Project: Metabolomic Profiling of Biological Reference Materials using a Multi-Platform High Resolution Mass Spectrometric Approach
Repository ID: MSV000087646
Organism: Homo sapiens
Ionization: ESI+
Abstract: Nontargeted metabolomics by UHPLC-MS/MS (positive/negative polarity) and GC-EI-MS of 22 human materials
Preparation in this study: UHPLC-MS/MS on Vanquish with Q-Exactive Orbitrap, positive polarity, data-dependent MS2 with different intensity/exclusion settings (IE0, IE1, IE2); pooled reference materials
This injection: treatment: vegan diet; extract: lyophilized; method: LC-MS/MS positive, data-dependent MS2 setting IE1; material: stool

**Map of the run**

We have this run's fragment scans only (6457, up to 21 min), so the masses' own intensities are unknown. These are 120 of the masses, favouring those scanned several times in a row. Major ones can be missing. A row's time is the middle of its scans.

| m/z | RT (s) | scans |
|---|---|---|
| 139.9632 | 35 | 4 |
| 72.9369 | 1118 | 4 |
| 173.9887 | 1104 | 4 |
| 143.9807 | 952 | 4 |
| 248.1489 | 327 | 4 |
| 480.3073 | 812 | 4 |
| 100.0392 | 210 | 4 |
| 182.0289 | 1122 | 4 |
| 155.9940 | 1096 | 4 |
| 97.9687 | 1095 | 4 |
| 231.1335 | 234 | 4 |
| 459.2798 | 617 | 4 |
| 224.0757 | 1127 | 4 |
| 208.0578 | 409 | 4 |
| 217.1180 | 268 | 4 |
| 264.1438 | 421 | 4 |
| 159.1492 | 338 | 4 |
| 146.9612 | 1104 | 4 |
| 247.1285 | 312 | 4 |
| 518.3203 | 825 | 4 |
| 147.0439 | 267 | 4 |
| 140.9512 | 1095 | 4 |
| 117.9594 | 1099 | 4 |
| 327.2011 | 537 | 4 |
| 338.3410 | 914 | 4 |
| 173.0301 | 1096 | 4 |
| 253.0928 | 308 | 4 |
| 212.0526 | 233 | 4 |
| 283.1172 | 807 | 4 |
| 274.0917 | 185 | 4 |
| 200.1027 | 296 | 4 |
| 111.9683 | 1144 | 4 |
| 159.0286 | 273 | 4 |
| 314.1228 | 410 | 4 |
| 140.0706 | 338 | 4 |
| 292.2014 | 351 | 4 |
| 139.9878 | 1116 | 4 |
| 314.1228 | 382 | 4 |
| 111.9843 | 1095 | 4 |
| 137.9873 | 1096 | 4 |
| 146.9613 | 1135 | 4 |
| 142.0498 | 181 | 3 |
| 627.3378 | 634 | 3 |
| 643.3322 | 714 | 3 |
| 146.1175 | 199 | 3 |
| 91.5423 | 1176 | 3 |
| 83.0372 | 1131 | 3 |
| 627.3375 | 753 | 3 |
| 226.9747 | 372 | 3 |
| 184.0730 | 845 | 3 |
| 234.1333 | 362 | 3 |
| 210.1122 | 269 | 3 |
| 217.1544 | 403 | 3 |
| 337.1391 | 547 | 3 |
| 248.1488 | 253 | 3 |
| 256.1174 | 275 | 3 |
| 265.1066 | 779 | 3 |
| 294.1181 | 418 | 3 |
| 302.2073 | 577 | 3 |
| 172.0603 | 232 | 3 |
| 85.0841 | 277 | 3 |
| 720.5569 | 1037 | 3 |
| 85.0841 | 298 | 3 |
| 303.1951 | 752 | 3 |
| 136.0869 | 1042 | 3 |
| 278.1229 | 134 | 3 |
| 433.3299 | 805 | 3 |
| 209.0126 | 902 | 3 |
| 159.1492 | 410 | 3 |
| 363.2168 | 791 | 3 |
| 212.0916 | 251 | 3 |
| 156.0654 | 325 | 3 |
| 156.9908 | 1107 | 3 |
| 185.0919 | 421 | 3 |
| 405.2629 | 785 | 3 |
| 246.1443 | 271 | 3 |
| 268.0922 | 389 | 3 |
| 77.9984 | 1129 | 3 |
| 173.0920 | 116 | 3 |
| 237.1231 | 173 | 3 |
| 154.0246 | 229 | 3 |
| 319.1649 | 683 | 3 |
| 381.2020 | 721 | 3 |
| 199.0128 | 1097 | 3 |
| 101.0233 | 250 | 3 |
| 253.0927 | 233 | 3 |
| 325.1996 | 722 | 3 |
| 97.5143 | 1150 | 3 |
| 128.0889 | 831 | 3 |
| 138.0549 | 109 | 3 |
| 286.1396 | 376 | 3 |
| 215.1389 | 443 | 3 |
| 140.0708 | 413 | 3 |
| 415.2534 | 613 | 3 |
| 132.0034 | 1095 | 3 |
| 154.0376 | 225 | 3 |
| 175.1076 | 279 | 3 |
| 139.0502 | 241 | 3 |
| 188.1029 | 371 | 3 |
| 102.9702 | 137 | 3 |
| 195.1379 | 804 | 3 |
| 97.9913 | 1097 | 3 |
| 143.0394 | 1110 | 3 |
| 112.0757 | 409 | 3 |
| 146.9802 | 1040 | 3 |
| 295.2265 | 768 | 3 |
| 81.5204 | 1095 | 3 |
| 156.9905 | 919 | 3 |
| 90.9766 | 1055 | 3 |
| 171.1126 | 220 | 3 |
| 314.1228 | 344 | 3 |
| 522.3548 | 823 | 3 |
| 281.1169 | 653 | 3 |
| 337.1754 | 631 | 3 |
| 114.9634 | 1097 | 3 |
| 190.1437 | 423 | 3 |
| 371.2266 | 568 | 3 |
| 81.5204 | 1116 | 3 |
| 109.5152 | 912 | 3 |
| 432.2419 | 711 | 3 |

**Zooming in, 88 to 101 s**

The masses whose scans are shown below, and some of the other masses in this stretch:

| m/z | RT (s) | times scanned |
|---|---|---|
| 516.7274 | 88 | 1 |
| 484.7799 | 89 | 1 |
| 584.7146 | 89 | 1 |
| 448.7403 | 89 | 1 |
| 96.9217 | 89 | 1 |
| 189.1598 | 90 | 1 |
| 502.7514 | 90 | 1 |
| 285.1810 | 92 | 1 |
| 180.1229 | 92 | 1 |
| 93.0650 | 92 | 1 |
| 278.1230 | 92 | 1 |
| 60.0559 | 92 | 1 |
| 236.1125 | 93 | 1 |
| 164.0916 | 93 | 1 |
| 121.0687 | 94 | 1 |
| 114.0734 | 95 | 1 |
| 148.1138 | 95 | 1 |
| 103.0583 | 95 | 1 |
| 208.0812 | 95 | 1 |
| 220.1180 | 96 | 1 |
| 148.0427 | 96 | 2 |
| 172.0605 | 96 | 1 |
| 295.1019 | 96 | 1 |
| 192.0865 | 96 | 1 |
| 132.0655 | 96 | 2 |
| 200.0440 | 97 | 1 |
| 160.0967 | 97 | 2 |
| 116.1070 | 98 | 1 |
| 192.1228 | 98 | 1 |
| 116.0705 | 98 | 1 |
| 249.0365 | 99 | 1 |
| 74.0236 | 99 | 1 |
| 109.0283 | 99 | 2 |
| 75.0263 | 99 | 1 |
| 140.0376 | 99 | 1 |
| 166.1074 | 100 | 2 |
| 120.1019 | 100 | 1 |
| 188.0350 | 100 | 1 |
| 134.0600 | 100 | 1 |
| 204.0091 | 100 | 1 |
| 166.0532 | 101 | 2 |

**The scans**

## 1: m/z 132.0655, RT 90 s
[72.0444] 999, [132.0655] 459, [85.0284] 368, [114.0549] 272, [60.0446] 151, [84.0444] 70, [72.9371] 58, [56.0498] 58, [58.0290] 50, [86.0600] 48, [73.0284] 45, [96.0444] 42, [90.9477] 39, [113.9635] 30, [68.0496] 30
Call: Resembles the [M+H-H2O]+ spectrum of Kanosamine (NC(C(O)C=O)C(O)C(O)CO, m/z 162.0761); the precursor differs by -CH2O. That gives C5H10NO3+. Treat the relationship as a lead only.
Fragment ions: 56.0498 C3H6N+ (C2H4O3 lost); 58.0290 C2H4NO+ (C3H6O2 lost); 60.0446 C2H6NO+ (C3H4O2 lost); 68.0496 C4H6N+ (CH2O2 + H2O lost); 72.0444 C3H6NO+ (C2H4O2 lost); 73.0284 C3H5O2+ (C2H5NO lost); 84.0444 C4H6NO+ (CH4O2 lost); 85.0284 C4H5O2+ (CH5NO lost); 86.0600 C4H8NO+ (CH2O2 lost); 96.0444 C5H6NO+ (2 H2O lost); 114.0549 C5H8NO2+ (H2O lost); 132.0655 C5H10NO3+ precursor

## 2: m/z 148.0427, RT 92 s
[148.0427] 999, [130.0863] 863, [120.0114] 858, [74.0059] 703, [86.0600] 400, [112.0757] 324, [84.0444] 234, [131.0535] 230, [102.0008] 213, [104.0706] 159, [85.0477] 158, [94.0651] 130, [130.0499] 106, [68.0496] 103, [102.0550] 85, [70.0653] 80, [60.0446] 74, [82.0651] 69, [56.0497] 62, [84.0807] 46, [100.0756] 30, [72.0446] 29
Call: Ion formula C5H10NO2S+; adduct and structure open. Confidence 0.92. Class: Carboxylic acids and derivatives. This scan alone may not settle the call.
Fragment ions: 56.0497 C3H6N+ (C2H4O2S lost); 60.0446 C2H6NO+ (C3H4OS lost); 68.0496 C4H6N+ (CH4O2S lost); 70.0653 C4H8N+ (CH2O2S lost); 74.0059 C2H4NS+ (C3H6O2 lost); 82.0651 C5H8N+ (H2O2S lost); 84.0444 C4H6NO+ (CH4OS lost); 84.0807 C5H10N+ (O2S lost); 86.0600 C4H8NO+ (CH2OS lost); 102.0008 C3H4NOS+ (C2H6O lost); 102.0550 C4H8NO2+ (CH2S lost); 104.0706 C4H10NO2+ (CS lost); 120.0114 C3H6NO2S+ (C2H4 lost); 148.0427 C5H10NO2S+ precursor
Possible structures (probability): thiomorpholine-3-carboxylic acid, O=C(O)C1CSCCN1 as [M+H]+ 0.17; Hydroxyethylcysteine, NC(CSCCO)C(=O)O as [M+H-H2O]+ 0.13; none of these 0.70

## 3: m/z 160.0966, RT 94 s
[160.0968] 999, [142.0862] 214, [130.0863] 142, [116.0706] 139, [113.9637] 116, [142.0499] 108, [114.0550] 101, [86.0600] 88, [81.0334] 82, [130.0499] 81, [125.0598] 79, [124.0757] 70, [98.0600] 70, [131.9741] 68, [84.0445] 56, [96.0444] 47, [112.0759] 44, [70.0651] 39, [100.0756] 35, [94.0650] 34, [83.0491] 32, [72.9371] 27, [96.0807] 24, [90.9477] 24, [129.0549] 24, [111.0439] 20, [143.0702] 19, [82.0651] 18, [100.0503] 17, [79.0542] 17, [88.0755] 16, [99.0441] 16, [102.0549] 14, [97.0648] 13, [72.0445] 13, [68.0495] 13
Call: Ion formula C7H14NO3+; adduct and structure open. Confidence 0.97.
Fragment ions: 68.0495 C4H6N+ (C3H8O3 lost); 70.0651 C4H8N+ (C3H6O3 lost); 72.0445 C3H6NO+ (C4H8O2 lost); 79.0542 C6H7+; 81.0334 C5H5O+; 82.0651 C5H8N+ (C2H6O3 lost); 83.0491 C5H7O+ (C2H7NO2 lost); 84.0445 C4H6NO+ (C3H8O2 lost); 86.0600 C4H8NO+ (C3H6O2 lost); 88.0755 C4H10NO+ (C3H4O2 lost); 94.0650 C6H8N+; 96.0444 C5H6NO+; 96.0807 C6H10N+ (CH2O2 + H2O lost); 97.0648 C6H9O+ (CH5NO2 lost); 98.0600 C5H8NO+ (C2H6O2 lost); 99.0441 C5H7O2+ (C2H7NO lost); 100.0756 C5H10NO+ (C2H4O2 lost); 102.0549 C4H8NO2+ (C3H6O lost); 111.0439 C6H7O2+; 112.0759 C6H10NO+ (CH4O2 lost); 114.0550 C5H8NO2+ (C2H6O lost); 116.0706 C5H10NO2+ (C2H4O lost); 124.0757 C7H10NO+ (2 H2O lost); 125.0598 C7H9O2+ (H2O + NH3 lost); 129.0549 C6H9O3+ (CH5N lost); 130.0499 C5H8NO3+ (C2H6 lost); 130.0863 C6H12NO2+ (CH2O lost); 142.0862 C7H12NO2+ (H2O lost); 143.0702 C7H11O3+ (NH3 lost); 160.0968 C7H14NO3+ precursor

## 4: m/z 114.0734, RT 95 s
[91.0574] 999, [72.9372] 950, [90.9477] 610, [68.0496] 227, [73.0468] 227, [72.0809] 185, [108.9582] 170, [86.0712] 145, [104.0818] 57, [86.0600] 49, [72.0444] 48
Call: No formula scored well. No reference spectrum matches.

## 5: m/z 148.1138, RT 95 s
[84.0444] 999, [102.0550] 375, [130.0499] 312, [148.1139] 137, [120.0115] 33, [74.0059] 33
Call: No formula scored well. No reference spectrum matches.

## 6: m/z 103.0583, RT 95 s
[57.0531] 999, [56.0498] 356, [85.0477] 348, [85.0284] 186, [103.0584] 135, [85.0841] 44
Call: Ion formula C4H8NO2+; adduct and structure open. The selected precursor is its M+1 isotope peak.

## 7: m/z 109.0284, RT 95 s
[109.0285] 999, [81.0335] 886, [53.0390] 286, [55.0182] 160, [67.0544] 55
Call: Ion formula C6H5O2+; adduct and structure open. Confidence 1.00.
Fragment ions: 53.0390 C4H5+ (C2O2 lost); 55.0182 C3H3O+ (C3H2O lost); 81.0335 C5H5O+ (CO lost); 109.0285 C6H5O2+ precursor

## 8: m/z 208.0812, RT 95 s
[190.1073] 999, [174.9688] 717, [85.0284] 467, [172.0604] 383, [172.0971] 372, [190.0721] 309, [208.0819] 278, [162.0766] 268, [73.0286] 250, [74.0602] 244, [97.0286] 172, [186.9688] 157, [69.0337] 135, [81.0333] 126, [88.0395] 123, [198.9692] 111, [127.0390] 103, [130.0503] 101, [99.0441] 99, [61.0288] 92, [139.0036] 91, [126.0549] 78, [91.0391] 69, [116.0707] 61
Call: Ion formula C7H14NO6+; adduct and structure open.

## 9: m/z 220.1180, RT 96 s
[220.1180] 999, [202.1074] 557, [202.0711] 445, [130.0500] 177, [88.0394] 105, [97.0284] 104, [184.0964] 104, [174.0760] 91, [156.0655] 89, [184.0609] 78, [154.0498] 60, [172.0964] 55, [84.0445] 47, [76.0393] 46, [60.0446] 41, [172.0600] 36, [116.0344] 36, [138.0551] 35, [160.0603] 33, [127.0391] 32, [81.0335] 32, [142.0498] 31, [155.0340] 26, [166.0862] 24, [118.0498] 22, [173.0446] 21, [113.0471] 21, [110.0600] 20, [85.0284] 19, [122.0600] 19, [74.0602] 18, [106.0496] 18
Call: Ion C9H18NO5+, likely [M+H]+ of C9H17NO5; structure open. Confidence 0.78.
Fragment ions: 60.0446 C2H6NO+; 76.0393 C2H6NO2+; 81.0335 C5H5O+; 84.0445 C4H6NO+; 88.0394 C3H6NO2+; 97.0284 C5H5O2+; 116.0344 C4H6NO3+; 118.0498 C4H8NO3+; 127.0391 C6H7O3+; 130.0500 C5H8NO3+ (C4H10O2 lost); 138.0551 C7H8NO2+; 142.0498 C6H8NO3+; 154.0498 C7H8NO3+; 156.0655 C7H10NO3+; 160.0603 C6H10NO4+ (C3H8O lost); 166.0862 C9H12NO2+ (3 H2O lost); 172.0600 C7H10NO4+; 172.0964 C8H14NO3+ (CH4O2 lost); 174.0760 C7H12NO4+ (C2H6O lost); 184.0964 C9H14NO3+ (2 H2O lost); 202.1074 C9H16NO4+ (H2O lost); 220.1180 C9H18NO5+ precursor

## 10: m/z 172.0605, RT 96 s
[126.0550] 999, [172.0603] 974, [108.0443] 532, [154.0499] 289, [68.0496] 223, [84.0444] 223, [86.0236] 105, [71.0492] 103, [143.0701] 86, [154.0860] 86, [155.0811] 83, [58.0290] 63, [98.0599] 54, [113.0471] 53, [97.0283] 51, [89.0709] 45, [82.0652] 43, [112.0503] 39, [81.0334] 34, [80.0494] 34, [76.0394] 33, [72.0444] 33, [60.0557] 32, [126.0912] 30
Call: Ion formula C7H10NO4+; adduct and structure open. Confidence 1.00.
Fragment ions: 58.0290 C2H4NO+; 68.0496 C4H6N+; 71.0492 C4H7O+; 82.0652 C5H8N+ (C2H2O4 lost); 84.0444 C4H6NO+ (C3H4O3 lost); 86.0236 C3H4NO2+ (C4H6O2 lost); 97.0283 C5H5O2+ (C2H5NO2 lost); 98.0599 C5H8NO+ (C2H2O3 lost); 108.0443 C6H6NO+ (CH2O2 + H2O lost); 126.0550 C6H8NO2+ (CH2O2 lost); 154.0499 C7H8NO3+ (H2O lost); 172.0603 C7H10NO4+ precursor

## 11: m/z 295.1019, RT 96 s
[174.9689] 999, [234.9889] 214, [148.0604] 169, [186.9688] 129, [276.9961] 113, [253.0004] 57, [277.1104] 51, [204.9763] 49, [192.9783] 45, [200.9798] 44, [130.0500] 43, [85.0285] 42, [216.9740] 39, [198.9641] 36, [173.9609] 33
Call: Ion formula C11H19O9+; adduct and structure open. Another ion of the same compound would help confirm this. Much of the strong signal is not assigned to this ion.

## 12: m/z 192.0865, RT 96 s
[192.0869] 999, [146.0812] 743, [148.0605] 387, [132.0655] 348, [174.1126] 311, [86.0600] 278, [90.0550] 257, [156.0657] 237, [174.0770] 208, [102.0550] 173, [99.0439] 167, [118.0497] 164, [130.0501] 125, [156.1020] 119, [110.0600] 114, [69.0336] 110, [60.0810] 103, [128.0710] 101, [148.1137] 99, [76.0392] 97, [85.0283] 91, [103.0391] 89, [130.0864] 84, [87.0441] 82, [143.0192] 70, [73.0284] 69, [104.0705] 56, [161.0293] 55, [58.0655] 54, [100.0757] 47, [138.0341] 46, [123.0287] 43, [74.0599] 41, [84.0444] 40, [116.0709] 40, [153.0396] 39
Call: Ion formula C7H14NO5+; adduct and structure open. Confidence 1.00.
Fragment ions: 58.0655 C3H8N+; 60.0810 C3H10N+; 69.0336 C4H5O+; 73.0284 C3H5O2+; 74.0599 C3H8NO+; 76.0392 C2H6NO2+; 84.0444 C4H6NO+; 85.0283 C4H5O2+; 86.0600 C4H8NO+; 87.0441 C4H7O2+; 90.0550 C3H8NO2+; 99.0439 C5H7O2+ (C2H7NO3 lost); 100.0757 C5H10NO+ (C2H4O4 lost); 102.0550 C4H8NO2+ (C3H6O3 lost); 103.0391 C4H7O3+ (C3H7NO2 lost); 104.0705 C4H10NO2+ (C3H4O3 lost); 110.0600 C6H8NO+; 116.0709 C5H10NO2+ (C2H4O3 lost); 118.0497 C4H8NO3+ (C3H6O2 lost); 123.0287 C3H7O5+ (C4H7N lost); 128.0710 C6H10NO2+ (CH2O2 + H2O lost); 130.0501 C5H8NO3+ (C2H6O2 lost); 130.0864 C6H12NO2+ (CH2O3 lost); 132.0655 C5H10NO3+ (C2H4O2 lost); 146.0812 C6H12NO3+ (CH2O2 lost); 148.0605 C5H10NO4+ (C2H4O lost); 156.0657 C7H10NO3+ (2 H2O lost); 174.0770 C7H12NO4+ (H2O lost); 192.0869 C7H14NO5+ precursor

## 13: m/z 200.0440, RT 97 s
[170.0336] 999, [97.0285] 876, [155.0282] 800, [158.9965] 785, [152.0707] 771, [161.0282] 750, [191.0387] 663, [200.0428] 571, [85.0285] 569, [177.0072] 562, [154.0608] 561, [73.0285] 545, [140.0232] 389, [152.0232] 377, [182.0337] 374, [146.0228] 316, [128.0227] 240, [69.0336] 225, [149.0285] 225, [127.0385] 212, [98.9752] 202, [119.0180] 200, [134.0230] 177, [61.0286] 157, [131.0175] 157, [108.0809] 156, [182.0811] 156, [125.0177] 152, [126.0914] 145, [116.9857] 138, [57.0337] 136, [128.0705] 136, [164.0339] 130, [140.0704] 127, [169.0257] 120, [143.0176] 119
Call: Mass differences fit H2O to 182.0337, CH2O to 170.0336, C2H4O2 to 140.0232. Fragments with one fitting formula: 127.0385 C6H7O3+, 97.0285 C5H5O2+, 69.0336 C4H5O+, 61.0286 C2H5O2+, 57.0337 C3H5O+. No formula scored well. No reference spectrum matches.

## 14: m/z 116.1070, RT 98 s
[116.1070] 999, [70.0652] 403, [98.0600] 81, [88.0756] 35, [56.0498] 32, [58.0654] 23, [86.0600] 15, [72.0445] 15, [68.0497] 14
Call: Ion formula C6H14NO+; adduct and structure open. Confidence 1.00.
Fragment ions: 56.0498 C3H6N+ (C3H8O lost); 58.0654 C3H8N+ (C3H6O lost); 70.0652 C4H8N+ (C2H6O lost); 88.0756 C4H10NO+ (C2H4 lost); 116.1070 C6H14NO+ precursor

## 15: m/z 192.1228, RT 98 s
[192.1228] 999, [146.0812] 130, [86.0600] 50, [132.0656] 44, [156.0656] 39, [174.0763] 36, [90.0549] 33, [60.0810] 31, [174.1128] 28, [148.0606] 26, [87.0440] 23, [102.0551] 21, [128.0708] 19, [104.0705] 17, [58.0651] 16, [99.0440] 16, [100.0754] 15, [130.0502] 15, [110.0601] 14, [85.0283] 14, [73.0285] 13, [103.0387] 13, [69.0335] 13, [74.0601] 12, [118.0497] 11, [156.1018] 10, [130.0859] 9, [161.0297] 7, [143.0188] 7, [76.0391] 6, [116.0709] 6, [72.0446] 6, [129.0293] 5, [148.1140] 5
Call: Ion formula C8H18NO4+; adduct and structure open. Confidence 0.92.
Fragment ions: 58.0651 C3H8N+; 60.0810 C3H10N+; 69.0335 C4H5O+; 72.0446 C3H6NO+; 73.0285 C3H5O2+; 74.0601 C3H8NO+; 76.0391 C2H6NO2+; 85.0283 C4H5O2+; 86.0600 C4H8NO+; 87.0440 C4H7O2+; 90.0549 C3H8NO2+; 99.0440 C5H7O2+; 100.0754 C5H10NO+ (C3H8O3 lost); 102.0551 C4H8NO2+ (C4H10O2 lost); 103.0387 C4H7O3+ (C4H11NO lost); 104.0705 C4H10NO2+ (C4H8O2 lost); 110.0601 C6H8NO+; 116.0709 C5H10NO2+ (C3H8O2 lost); 118.0497 C4H8NO3+ (C4H10O lost); 128.0708 C6H10NO2+; 130.0502 C5H8NO3+; 130.0859 C6H12NO2+ (C2H6O2 lost); 132.0656 C5H10NO3+ (C3H8O lost); 146.0812 C6H12NO3+ (C2H6O lost); 148.0606 C5H10NO4+ (C3H8 lost); 156.1018 C8H14NO2+ (2 H2O lost); 174.1128 C8H16NO3+ (H2O lost); 192.1228 C8H18NO4+ precursor

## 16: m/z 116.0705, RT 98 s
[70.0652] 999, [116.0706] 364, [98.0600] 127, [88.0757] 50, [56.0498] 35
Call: Ion formula C5H10NO2+; adduct and structure open. Confidence 1.00. Class: Carboxylic acids and derivatives. May be an in-source fragment.
Fragment ions: 70.0652 C4H8N+ (CH2O2 lost); 88.0757 C4H10NO+ (CO lost); 98.0600 C5H8NO+ (H2O lost); 116.0706 C5H10NO2+ precursor

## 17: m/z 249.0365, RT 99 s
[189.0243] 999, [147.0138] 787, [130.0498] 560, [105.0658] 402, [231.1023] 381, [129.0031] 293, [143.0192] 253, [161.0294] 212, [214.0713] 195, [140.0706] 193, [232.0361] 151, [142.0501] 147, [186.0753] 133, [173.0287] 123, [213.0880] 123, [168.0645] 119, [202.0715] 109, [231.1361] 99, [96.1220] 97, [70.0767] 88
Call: Fragments with one fitting formula: 130.0498 C5H8NO3+, 105.0658 C3H9N2O2+. No formula scored well. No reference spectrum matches.

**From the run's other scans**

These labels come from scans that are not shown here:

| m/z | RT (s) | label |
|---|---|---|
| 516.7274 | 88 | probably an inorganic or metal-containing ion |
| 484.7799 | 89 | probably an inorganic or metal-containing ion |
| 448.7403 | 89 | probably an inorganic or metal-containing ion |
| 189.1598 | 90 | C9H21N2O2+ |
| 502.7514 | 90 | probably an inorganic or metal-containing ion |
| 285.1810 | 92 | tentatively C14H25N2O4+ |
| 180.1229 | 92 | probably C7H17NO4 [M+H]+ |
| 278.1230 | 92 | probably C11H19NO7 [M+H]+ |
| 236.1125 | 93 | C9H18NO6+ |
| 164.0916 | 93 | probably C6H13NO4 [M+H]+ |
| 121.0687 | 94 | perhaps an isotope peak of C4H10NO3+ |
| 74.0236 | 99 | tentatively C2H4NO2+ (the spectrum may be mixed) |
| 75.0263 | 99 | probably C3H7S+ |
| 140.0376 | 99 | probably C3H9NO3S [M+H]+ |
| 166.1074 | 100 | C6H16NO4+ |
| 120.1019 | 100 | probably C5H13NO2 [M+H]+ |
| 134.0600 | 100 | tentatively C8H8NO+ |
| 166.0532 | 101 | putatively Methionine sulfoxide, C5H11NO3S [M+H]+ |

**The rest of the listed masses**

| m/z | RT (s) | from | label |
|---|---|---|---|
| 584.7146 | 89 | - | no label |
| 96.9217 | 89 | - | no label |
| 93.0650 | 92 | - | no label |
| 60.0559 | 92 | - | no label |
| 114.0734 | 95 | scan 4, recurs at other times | no label (perhaps background, or a peak's tail) |
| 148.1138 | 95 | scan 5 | no label |
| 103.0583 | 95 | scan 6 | perhaps an isotope peak of C4H8NO2+ |
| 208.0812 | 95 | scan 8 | probably C7H14NO6+ |
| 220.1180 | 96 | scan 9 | probably C9H17NO5 [M+H]+ |
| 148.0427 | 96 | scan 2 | probably C5H10NO2S+ |
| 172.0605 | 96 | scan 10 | C7H10NO4+ |
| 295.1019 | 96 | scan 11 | probably C11H19O9+ (the spectrum may be mixed) |
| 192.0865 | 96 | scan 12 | C7H14NO5+ |
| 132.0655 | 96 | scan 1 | C5H10NO3+ |
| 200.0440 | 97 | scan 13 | no label |
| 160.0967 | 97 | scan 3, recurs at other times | C7H14NO3+ (perhaps background, or a peak's tail) |
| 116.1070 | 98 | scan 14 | C6H14NO+ |
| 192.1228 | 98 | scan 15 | C8H18NO4+ |
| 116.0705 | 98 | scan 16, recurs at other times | C5H10NO2+ (perhaps background, or a peak's tail) |
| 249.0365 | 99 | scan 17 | no label |
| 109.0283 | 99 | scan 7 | C6H5O2+ |
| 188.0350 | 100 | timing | probably [M+Na]+ of the molecule that gives 166.0532 (putatively Methionine sulfoxide) |
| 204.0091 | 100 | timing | probably [M+K]+ of the molecule that gives 166.0532 (putatively Methionine sulfoxide) |

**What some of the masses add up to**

- At 101 s, 3 masses probably come from one molecule, putatively Methionine sulfoxide (C5H11NO3S): 166.0532 [M+H]+, 188.0350 [M+Na]+ and 204.0091 [M+K]+.